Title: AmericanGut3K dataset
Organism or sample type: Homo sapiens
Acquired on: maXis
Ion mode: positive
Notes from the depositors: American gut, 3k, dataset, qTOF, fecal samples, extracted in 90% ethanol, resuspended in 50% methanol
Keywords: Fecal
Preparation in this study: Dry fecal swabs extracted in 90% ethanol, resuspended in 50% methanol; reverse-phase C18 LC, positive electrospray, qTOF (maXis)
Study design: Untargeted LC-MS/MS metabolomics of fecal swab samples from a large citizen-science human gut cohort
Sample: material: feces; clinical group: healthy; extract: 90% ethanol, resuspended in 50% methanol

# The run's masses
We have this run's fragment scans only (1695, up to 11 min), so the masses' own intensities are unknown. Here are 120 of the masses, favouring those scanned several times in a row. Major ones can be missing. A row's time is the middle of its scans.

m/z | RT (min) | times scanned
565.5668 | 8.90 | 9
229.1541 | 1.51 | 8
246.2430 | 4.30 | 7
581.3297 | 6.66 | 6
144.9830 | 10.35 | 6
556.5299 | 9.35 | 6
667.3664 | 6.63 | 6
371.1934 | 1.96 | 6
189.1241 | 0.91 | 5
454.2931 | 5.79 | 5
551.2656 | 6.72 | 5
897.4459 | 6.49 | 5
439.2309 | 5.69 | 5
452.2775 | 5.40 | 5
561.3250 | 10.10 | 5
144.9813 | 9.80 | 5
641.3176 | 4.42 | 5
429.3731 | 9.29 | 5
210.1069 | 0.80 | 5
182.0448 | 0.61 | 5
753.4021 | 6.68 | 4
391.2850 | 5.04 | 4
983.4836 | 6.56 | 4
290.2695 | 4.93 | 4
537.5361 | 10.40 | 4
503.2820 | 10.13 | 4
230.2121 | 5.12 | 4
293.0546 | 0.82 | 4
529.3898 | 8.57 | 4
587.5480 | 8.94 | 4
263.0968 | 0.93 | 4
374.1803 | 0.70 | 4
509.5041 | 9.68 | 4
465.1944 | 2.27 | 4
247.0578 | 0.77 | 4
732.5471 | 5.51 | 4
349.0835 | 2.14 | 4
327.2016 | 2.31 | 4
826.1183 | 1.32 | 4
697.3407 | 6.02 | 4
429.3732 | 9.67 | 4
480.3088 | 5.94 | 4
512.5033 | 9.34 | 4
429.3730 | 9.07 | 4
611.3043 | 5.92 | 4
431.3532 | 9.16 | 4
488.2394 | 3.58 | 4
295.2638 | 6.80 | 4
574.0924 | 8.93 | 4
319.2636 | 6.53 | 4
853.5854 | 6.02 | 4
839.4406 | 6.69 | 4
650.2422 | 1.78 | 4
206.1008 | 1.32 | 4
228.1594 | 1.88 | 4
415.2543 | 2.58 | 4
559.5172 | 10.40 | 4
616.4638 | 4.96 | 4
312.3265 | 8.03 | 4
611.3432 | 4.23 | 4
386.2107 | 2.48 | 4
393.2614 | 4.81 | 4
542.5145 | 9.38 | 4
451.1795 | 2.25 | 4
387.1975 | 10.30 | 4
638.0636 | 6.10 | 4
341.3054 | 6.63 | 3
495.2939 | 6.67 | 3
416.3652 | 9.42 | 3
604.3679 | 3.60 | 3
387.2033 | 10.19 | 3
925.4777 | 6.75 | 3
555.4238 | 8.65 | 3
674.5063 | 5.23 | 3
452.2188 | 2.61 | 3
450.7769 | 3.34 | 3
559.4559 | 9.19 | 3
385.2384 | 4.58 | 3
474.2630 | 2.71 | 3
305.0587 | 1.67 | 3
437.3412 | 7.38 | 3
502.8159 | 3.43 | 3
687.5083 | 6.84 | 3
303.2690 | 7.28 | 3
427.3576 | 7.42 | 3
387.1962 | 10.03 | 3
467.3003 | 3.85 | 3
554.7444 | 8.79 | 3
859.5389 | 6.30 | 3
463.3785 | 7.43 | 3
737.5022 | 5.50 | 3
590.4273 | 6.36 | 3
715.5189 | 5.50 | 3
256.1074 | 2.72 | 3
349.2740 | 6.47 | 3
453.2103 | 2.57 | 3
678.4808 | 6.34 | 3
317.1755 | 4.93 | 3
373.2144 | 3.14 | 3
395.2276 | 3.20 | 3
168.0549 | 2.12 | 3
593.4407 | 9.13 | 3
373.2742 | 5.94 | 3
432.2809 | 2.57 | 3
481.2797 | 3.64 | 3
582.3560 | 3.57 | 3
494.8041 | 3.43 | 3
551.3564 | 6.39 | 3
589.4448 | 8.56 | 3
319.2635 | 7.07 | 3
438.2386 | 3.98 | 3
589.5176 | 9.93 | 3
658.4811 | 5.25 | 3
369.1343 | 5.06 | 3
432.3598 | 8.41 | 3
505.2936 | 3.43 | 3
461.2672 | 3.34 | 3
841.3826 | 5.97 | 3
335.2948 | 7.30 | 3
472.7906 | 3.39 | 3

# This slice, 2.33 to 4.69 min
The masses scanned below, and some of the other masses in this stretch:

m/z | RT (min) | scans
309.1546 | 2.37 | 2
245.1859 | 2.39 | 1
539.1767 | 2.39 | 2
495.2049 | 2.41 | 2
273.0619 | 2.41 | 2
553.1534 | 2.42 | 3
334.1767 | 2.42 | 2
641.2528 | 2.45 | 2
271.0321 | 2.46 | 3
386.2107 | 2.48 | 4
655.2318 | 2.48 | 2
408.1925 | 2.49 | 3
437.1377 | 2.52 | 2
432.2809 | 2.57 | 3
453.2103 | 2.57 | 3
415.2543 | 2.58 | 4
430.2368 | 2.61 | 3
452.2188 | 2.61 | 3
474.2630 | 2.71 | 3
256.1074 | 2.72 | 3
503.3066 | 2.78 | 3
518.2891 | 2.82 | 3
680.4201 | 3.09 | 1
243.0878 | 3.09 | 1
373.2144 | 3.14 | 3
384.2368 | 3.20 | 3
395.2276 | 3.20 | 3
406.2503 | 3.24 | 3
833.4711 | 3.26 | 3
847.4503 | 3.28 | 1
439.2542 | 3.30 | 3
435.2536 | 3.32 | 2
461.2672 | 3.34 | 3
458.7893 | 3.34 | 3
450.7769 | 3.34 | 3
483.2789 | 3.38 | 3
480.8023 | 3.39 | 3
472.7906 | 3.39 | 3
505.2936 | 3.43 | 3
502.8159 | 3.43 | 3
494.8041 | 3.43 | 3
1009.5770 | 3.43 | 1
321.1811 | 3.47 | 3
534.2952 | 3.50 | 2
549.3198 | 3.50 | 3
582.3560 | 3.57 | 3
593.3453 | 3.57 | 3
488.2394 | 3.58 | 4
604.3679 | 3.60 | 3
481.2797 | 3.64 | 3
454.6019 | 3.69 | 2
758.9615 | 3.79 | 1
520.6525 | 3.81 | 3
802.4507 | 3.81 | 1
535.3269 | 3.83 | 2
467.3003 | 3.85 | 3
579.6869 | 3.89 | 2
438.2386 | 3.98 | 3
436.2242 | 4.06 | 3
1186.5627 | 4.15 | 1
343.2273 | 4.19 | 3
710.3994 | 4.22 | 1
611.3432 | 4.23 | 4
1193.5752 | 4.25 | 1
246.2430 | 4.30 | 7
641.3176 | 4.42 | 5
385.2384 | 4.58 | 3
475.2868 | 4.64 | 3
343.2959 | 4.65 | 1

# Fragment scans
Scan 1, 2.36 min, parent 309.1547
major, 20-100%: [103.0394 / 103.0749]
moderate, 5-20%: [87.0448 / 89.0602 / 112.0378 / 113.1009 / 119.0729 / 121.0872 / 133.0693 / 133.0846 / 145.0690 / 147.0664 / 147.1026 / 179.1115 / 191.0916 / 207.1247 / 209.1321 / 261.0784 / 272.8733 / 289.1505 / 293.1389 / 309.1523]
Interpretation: Ion formula probably C13H25O8+. Estimated probability 0.60.
Peaks:
87.0448: C4H7O2+
89.0602: C4H9O2+
103.0394: C4H7O3+
103.0749: C5H11O2+
133.0846: C6H13O3+
191.0916: C8H15O5+
309.1523: C13H25O8+ (precursor)
Candidates for C13H24O8 [M+H]+, with the chance of each:
CCOC(=O)CCOCCOCCOCCOCC(=O)O 0.09
O=C(OCCCCO)OCCCOC(=O)OCCCCO 0.03
O=C(O)COCCOCCOCCOCCC1OCCO1 0.03
none of these 0.85

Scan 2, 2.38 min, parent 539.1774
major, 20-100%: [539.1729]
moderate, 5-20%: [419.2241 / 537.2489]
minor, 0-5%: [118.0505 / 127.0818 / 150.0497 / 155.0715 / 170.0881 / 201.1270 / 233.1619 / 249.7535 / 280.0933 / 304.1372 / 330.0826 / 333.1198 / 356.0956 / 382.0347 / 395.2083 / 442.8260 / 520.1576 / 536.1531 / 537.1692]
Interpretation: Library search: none. No confident formula. By mass alone: 118.0505 C4H8NO3+.

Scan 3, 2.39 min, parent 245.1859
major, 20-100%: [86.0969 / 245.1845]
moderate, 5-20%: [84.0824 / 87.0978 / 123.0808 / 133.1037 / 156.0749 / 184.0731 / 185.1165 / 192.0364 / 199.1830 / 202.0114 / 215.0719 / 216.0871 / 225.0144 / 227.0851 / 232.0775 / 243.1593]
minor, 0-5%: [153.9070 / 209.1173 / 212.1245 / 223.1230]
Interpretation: C12H25N2O3+; most likely C12H24N2O3 as [M+H]+. No structure assigned. Estimated probability 0.93. Likely class: Carboxylic acids and derivatives.
Peaks:
86.0969: C5H12N+
123.0808: C8H11O+
185.1165: C10H17O3+
245.1845: C12H25N2O3+ (precursor)
Candidates for C12H24N2O3 [M+H]+, with the chance of each:
Leucylleucine, CC(C)CC(N)C(=O)NC(CC(C)C)C(=O)O 0.25
H-Leu-Ile-OH, CCC(C)C(NC(=O)C(N)CC(C)C)C(=O)O 0.14
H-Ile-Leu-OH, CCC(C)C(N)C(=O)NC(CC(C)C)C(=O)O 0.06
Isoleucylisoleucine, CCC(C)C(N)C(=O)NC(C(=O)O)C(C)CC 0.04
none of these 0.51

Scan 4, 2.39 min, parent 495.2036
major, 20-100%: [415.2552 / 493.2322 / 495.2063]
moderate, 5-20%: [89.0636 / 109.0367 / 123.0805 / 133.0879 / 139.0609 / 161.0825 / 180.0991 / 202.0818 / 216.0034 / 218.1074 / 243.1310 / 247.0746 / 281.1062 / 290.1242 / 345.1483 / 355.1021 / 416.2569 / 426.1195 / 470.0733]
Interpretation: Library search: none. No confident formula. By mass alone: 123.0805 C8H11O+.

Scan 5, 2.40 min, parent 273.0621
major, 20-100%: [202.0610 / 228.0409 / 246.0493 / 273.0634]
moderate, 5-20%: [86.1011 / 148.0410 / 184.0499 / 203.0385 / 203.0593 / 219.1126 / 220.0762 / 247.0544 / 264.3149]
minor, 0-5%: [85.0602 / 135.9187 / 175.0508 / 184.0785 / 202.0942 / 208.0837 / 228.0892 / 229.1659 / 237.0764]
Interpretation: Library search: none. Tentative formulas, best first: C12H9N4O4+ 0.66. Top candidate: [M+H]+ of C12H8N4O4. Assuming C12H9N4O4+: assigned ions: 246.0493 C11H8N3O4+, 228.0409 C11H6N3O3+, 202.0610 C10H8N3O2+, 184.0499 C10H6N3O+, 175.0508 C9H7N2O2+. Losses from the precursor: CH3NO to 228.0409.

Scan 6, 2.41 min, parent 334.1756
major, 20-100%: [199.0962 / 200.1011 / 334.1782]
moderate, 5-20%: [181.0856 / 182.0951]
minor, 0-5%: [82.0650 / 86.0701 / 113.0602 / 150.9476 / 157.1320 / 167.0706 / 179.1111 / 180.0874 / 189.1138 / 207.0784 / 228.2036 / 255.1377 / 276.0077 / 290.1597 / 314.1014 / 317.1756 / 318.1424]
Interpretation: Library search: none. No confident formula. By mass alone: 113.0602 C6H9O2+, 86.0701 C3H8N3+, 82.0650 C5H8N+.

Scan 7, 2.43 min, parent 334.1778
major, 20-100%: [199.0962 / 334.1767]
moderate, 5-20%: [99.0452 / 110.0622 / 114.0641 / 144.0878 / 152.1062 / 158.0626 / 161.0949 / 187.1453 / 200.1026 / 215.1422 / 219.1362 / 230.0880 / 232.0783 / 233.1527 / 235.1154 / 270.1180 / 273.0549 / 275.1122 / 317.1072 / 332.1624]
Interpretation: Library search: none. Tentative formulas, best first: C15H29NO5P+ 0.29.

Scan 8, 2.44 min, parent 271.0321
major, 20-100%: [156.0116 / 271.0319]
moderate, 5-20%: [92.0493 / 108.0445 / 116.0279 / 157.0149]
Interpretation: [M+H]+, C9H10N4O2S2, Cc1nnc(NS(=O)(=O)c2ccc(N)cc2)s1, sulfamethizole [level 2] Regioisomers cannot be ruled out by MS2.
Peaks:
92.0493: C6H6N+ (*c1ccc(N)cc1)
108.0445: C6H6NO+
116.0279: C3H6N3S+
156.0116: C6H6NO2S+ (*S(=O)(=O)c1ccc(N)cc1)
271.0319: C9H11N4O2S2+ (precursor)

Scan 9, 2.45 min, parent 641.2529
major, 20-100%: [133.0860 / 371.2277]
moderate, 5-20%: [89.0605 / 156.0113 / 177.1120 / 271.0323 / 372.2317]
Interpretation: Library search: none. No confident formula. By mass alone: 133.0860 C6H13O3+, 89.0605 C4H9O2+.

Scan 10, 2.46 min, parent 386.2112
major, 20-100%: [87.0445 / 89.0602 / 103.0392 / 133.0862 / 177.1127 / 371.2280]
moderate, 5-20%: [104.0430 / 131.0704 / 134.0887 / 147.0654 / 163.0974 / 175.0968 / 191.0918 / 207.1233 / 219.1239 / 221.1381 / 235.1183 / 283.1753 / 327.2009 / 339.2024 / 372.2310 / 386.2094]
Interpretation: Probably not a sample metabolite as such: magnesium adduct ion, MgC13H34N2O9+. Estimated probability 0.74.

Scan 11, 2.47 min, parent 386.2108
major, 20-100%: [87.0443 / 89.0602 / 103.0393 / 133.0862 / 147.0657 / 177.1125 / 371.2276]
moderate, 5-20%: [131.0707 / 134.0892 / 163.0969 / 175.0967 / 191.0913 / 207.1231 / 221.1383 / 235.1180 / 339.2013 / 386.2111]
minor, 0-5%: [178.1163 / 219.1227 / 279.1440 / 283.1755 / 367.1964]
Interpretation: Probably not a sample metabolite as such: magnesium adduct ion, MgC13H34N2O9+. Estimated probability 0.74.

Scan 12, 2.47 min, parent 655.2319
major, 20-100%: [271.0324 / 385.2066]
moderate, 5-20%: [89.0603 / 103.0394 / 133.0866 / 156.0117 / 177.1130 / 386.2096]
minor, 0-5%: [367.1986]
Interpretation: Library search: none. No confident formula. By mass alone: 133.0866 C6H13O3+, 103.0394 C4H7O3+, 89.0603 C4H9O2+.

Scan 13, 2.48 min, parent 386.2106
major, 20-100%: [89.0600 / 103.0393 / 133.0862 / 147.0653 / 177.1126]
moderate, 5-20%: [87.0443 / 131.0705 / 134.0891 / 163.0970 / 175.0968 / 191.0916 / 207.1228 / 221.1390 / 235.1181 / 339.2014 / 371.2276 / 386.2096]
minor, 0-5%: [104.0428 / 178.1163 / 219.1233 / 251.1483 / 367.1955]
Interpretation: Probably not a sample metabolite as such: magnesium adduct ion, MgC13H34N2O9+. Estimated probability 0.74.

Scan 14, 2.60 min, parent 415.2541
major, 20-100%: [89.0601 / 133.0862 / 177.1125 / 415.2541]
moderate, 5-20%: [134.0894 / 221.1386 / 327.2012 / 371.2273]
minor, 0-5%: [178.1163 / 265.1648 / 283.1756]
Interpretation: [M+H]+, C18H38O10, OCCOCCOCCOCCOCCOCCOCCOCCOCCO, Nonaethylene glycol [level 2]. Belongs to Organooxygen compounds.
Peaks:
89.0601: C4H9O2+ (*CCOCCO)
133.0862: C6H13O3+ (*CCOCCOCCO)
177.1125: C8H17O4+ (*CCOCCOCCOCCO)
221.1386: C10H21O5+ (*CCOCCOCCOCCOCCO)
265.1648: C12H25O6+ (*CCOCCOCCOCCOCCOCCO)
283.1756: C12H27O7+ (*OCCOCCOCCOCCOCCOCCO)
327.2012: C14H31O8+ (*OCCOCCOCCOCCOCCOCCOCCO)
371.2273: C16H35O9+
415.2541: C18H39O10+ (precursor)

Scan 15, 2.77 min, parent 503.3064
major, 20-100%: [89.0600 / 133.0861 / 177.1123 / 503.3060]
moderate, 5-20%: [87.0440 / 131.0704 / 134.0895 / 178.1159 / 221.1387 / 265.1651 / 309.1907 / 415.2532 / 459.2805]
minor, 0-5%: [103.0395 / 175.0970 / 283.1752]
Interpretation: [M+H]+ of undecaethylene glycol (C22H46O12); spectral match. O(CCOCCOCCO)CCOCCOCCOCCOCCOCCOCCOCCO.
Peaks:
87.0440: C4H7O2+
89.0600: C4H9O2+ (*CCOCCO)
131.0704: C6H11O3+
133.0861: C6H13O3+ (*CCOCCOCCO)
175.0970: C8H15O4+
177.1123: C8H17O4+ (*CCOCCOCCOCCO)
221.1387: C10H21O5+ (*CCOCCOCCOCCOCCO)
265.1651: C12H25O6+ (*CCOCCOCCOCCOCCOCCO)
283.1752: C12H27O7+ (*OCCOCCOCCOCCOCCOCCO)
459.2805: C20H43O11+
503.3060: C22H47O12+ (precursor)

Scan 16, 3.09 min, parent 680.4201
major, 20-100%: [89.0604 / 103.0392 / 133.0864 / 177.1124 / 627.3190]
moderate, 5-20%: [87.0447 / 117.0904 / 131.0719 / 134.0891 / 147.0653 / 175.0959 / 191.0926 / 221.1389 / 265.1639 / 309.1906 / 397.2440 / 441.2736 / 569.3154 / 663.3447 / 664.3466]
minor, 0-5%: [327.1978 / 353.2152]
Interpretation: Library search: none. Tentative formulas, best first: C33H62NO13+ 0.13. By mass alone: 133.0864 C6H13O3+, 103.0392 C4H7O3+, 89.0604 C4H9O2+, 87.0447 C4H7O2+.

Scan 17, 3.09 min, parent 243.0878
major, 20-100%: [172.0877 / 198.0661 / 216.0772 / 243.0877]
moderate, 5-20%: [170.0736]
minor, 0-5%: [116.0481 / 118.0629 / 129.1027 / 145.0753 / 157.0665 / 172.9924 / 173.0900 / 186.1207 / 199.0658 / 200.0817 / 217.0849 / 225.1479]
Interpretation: Neutral formula C12H10N4O2 ([M+H]+); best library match lumichrome, SMILES Cc1cc2nc3nc(O)nc(O)c3nc2cc1C.
Peaks:
145.0753: C9H9N2+
172.0877: C10H10N3+
198.0661: C11H8N3O+
200.0817: C11H10N3O+
216.0772: C11H10N3O2+
243.0877: C12H11N4O2+ (precursor)

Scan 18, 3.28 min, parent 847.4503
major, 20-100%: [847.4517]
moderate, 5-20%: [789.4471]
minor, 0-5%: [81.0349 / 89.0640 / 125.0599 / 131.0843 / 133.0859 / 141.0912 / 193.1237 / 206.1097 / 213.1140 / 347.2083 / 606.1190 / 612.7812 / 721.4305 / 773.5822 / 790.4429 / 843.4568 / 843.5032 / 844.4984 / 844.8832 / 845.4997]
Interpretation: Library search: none. No confident formula. By mass alone: 141.0912 C8H13O2+, 133.0859 C6H13O3+, 125.0599 C7H9O2+.

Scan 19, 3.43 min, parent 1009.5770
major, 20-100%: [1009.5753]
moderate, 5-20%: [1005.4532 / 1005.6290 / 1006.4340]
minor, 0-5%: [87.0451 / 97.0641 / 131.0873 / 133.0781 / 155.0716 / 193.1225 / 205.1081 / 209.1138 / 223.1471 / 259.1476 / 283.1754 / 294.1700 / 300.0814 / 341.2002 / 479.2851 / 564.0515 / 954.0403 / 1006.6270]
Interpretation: Ion formula probably C44H90NaO23+. This ion alone may not settle the call.

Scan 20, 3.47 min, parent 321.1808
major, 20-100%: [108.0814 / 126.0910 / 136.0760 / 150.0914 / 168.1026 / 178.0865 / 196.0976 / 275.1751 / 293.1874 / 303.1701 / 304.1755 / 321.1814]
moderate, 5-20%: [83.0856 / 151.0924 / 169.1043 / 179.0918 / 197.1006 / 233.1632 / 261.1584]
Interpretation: C17H25N2O4+; most likely C17H24N2O4 as [M+H]+. No structure assigned. Estimated probability 0.91.
Peaks:
83.0856: C6H11+
108.0814: C7H10N+
126.0910: C7H12NO+
136.0760: C8H10NO+
150.0914: C9H12NO+
168.1026: C9H14NO2+
178.0865: C10H12NO2+
196.0976: C10H14NO3+
233.1632: C14H21N2O+
261.1584: C15H21N2O2+
275.1751: C16H23N2O2+
303.1701: C17H23N2O3+
321.1814: C17H25N2O4+ (precursor)

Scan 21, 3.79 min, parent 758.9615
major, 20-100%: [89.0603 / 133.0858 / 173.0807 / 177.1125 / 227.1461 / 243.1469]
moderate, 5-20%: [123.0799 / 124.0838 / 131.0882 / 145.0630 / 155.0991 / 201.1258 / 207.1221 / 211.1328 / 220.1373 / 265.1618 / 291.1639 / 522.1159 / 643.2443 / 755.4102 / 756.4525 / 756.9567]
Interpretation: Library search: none. No confident formula. By mass alone: 89.0603 C4H9O2+.

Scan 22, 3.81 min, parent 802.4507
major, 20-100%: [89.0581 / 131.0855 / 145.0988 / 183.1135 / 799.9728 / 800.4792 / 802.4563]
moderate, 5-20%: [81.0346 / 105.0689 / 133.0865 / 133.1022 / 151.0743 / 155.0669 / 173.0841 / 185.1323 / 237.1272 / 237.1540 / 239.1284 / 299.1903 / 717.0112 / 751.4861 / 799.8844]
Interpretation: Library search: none. No confident formula. By mass alone: 133.0865 C6H13O3+, 131.0855 C10H11+, 105.0689 C8H9+.

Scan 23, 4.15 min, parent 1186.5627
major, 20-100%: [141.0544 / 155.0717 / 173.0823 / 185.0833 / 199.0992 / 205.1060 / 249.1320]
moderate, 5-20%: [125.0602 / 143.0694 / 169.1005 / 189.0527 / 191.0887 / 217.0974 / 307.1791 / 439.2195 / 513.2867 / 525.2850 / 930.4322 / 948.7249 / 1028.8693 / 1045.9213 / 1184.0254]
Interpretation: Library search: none. No confident formula. By mass alone: 169.1005 C13H13+, 125.0602 C7H9O2+.

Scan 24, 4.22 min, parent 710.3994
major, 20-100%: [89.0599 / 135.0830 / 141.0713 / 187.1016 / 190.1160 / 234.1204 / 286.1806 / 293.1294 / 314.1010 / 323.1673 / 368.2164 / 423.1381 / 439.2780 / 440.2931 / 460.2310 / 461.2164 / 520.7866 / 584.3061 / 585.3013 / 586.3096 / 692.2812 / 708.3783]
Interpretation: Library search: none. No confident formula. By mass alone: 89.0599 C4H9O2+.

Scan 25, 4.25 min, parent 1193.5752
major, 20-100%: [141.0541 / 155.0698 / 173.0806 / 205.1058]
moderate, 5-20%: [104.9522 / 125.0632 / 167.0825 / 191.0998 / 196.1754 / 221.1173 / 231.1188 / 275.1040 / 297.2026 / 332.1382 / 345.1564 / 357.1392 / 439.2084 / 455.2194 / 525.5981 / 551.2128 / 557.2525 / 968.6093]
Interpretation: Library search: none. No confident formula.

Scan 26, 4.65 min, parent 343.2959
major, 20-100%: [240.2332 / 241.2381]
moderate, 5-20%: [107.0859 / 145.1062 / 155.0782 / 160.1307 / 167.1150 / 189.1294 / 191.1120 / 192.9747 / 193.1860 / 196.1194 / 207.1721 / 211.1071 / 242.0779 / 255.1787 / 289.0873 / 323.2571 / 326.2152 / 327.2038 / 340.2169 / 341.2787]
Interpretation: Composition C19H39N2O3+; not identified further. Estimated probability 0.96. Likely class: Carboxylic acids and derivatives.
Peaks:
107.0859: C8H11+
240.2332: C15H30NO+

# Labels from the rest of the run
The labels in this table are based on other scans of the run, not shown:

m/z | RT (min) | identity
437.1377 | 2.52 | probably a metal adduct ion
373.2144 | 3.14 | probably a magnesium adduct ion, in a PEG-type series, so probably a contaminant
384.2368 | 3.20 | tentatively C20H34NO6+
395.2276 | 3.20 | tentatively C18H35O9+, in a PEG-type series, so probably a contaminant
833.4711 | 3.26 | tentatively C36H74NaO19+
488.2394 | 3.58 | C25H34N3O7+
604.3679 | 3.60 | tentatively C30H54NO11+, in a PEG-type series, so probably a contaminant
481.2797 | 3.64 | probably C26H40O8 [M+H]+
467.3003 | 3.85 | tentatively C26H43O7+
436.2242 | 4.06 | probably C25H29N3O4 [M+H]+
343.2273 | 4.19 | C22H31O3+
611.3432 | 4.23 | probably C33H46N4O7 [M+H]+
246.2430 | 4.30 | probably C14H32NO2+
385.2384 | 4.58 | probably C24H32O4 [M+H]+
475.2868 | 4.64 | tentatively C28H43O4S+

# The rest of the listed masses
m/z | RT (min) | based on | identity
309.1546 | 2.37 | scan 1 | tentatively C13H25O8+
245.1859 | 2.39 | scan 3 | probably C12H24N2O3 [M+H]+
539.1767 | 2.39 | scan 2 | unassigned
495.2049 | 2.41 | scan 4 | unassigned
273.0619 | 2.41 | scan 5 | unassigned
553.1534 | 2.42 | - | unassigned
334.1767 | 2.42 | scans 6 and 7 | unassigned
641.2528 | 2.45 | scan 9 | unassigned
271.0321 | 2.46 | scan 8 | putatively sulfamethizole, C9H10N4O2S2 [M+H]+, often an added standard
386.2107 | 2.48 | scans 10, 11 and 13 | probably a magnesium adduct ion
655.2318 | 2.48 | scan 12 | unassigned
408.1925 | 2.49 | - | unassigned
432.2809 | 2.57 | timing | probably [M+NH4]+ of the molecule that gives 415.2543 (putatively Nonaethylene glycol), usually a lab contaminant
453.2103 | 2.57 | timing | probably [M+K]+ of the molecule that gives 415.2543 (putatively Nonaethylene glycol), usually a lab contaminant
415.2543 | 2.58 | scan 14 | putatively Nonaethylene glycol, C18H38O10 [M+H]+, usually a lab contaminant
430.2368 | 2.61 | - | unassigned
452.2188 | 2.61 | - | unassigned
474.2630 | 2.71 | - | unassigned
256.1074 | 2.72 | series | probably a PEG-type polymer or detergent, in a series 44.026 Da apart in neutral mass
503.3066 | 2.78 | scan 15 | putatively undecaethylene glycol, C22H46O12 [M+H]+, usually a lab contaminant
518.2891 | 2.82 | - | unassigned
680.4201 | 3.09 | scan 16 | unassigned
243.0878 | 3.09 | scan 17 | putatively lumichrome, C12H10N4O2 [M+H]+
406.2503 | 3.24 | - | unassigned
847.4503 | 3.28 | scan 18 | unassigned
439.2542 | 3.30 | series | probably a PEG-type polymer or detergent, in a series 44.026 Da apart in neutral mass
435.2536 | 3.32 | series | probably a PEG-type polymer or detergent, in a series 44.026 Da apart in neutral mass
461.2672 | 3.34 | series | probably a PEG-type polymer or detergent, in a series 44.026 Da apart in neutral mass
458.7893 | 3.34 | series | probably a PEG-type polymer or detergent, in a series 44.026 Da apart in neutral mass
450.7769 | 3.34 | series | probably a PEG-type polymer or detergent, in a series 44.026 Da apart in neutral mass
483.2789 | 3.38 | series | probably a PEG-type polymer or detergent, in a series 44.026 Da apart in neutral mass
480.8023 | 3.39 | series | probably a PEG-type polymer or detergent, in a series 44.026 Da apart in neutral mass
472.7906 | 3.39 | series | probably a PEG-type polymer or detergent, in a series 44.026 Da apart in neutral mass
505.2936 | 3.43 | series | probably a PEG-type polymer or detergent, in a series 44.026 Da apart in neutral mass
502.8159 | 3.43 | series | probably a PEG-type polymer or detergent, in a series 44.026 Da apart in neutral mass
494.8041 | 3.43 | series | probably a PEG-type polymer or detergent, in a series 44.026 Da apart in neutral mass
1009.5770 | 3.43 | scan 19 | tentatively C44H90NaO23+
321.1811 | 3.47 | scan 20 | probably C17H24N2O4 [M+H]+
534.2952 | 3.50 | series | probably a PEG-type polymer or detergent, in a series 44.026 Da apart in neutral mass
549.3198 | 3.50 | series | probably a PEG-type polymer or detergent, in a series 44.026 Da apart in neutral mass
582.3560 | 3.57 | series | probably a PEG-type polymer or detergent, in a series 44.026 Da apart in neutral mass
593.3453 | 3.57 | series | probably a PEG-type polymer or detergent, in a series 44.026 Da apart in neutral mass
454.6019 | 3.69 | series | probably a PEG-type polymer or detergent, in a series 44.026 Da apart in neutral mass
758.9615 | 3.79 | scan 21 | unassigned
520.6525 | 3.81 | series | probably a PEG-type polymer or detergent, in a series 44.026 Da apart in neutral mass
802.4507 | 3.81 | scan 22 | unassigned
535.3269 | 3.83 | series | probably a PEG-type polymer or detergent, in a series 44.026 Da apart in neutral mass
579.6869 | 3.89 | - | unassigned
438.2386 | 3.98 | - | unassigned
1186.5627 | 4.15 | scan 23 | unassigned
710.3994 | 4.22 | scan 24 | unassigned
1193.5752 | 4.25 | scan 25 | unassigned
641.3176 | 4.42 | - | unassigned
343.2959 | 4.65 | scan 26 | C19H39N2O3+

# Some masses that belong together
- At 2.58 min, 3 masses probably come from one molecule, putatively Nonaethylene glycol (C18H38O10), usually a lab contaminant: 415.2543 [M+H]+, 432.2809 [M+NH4]+ and 453.2103 [M+K]+.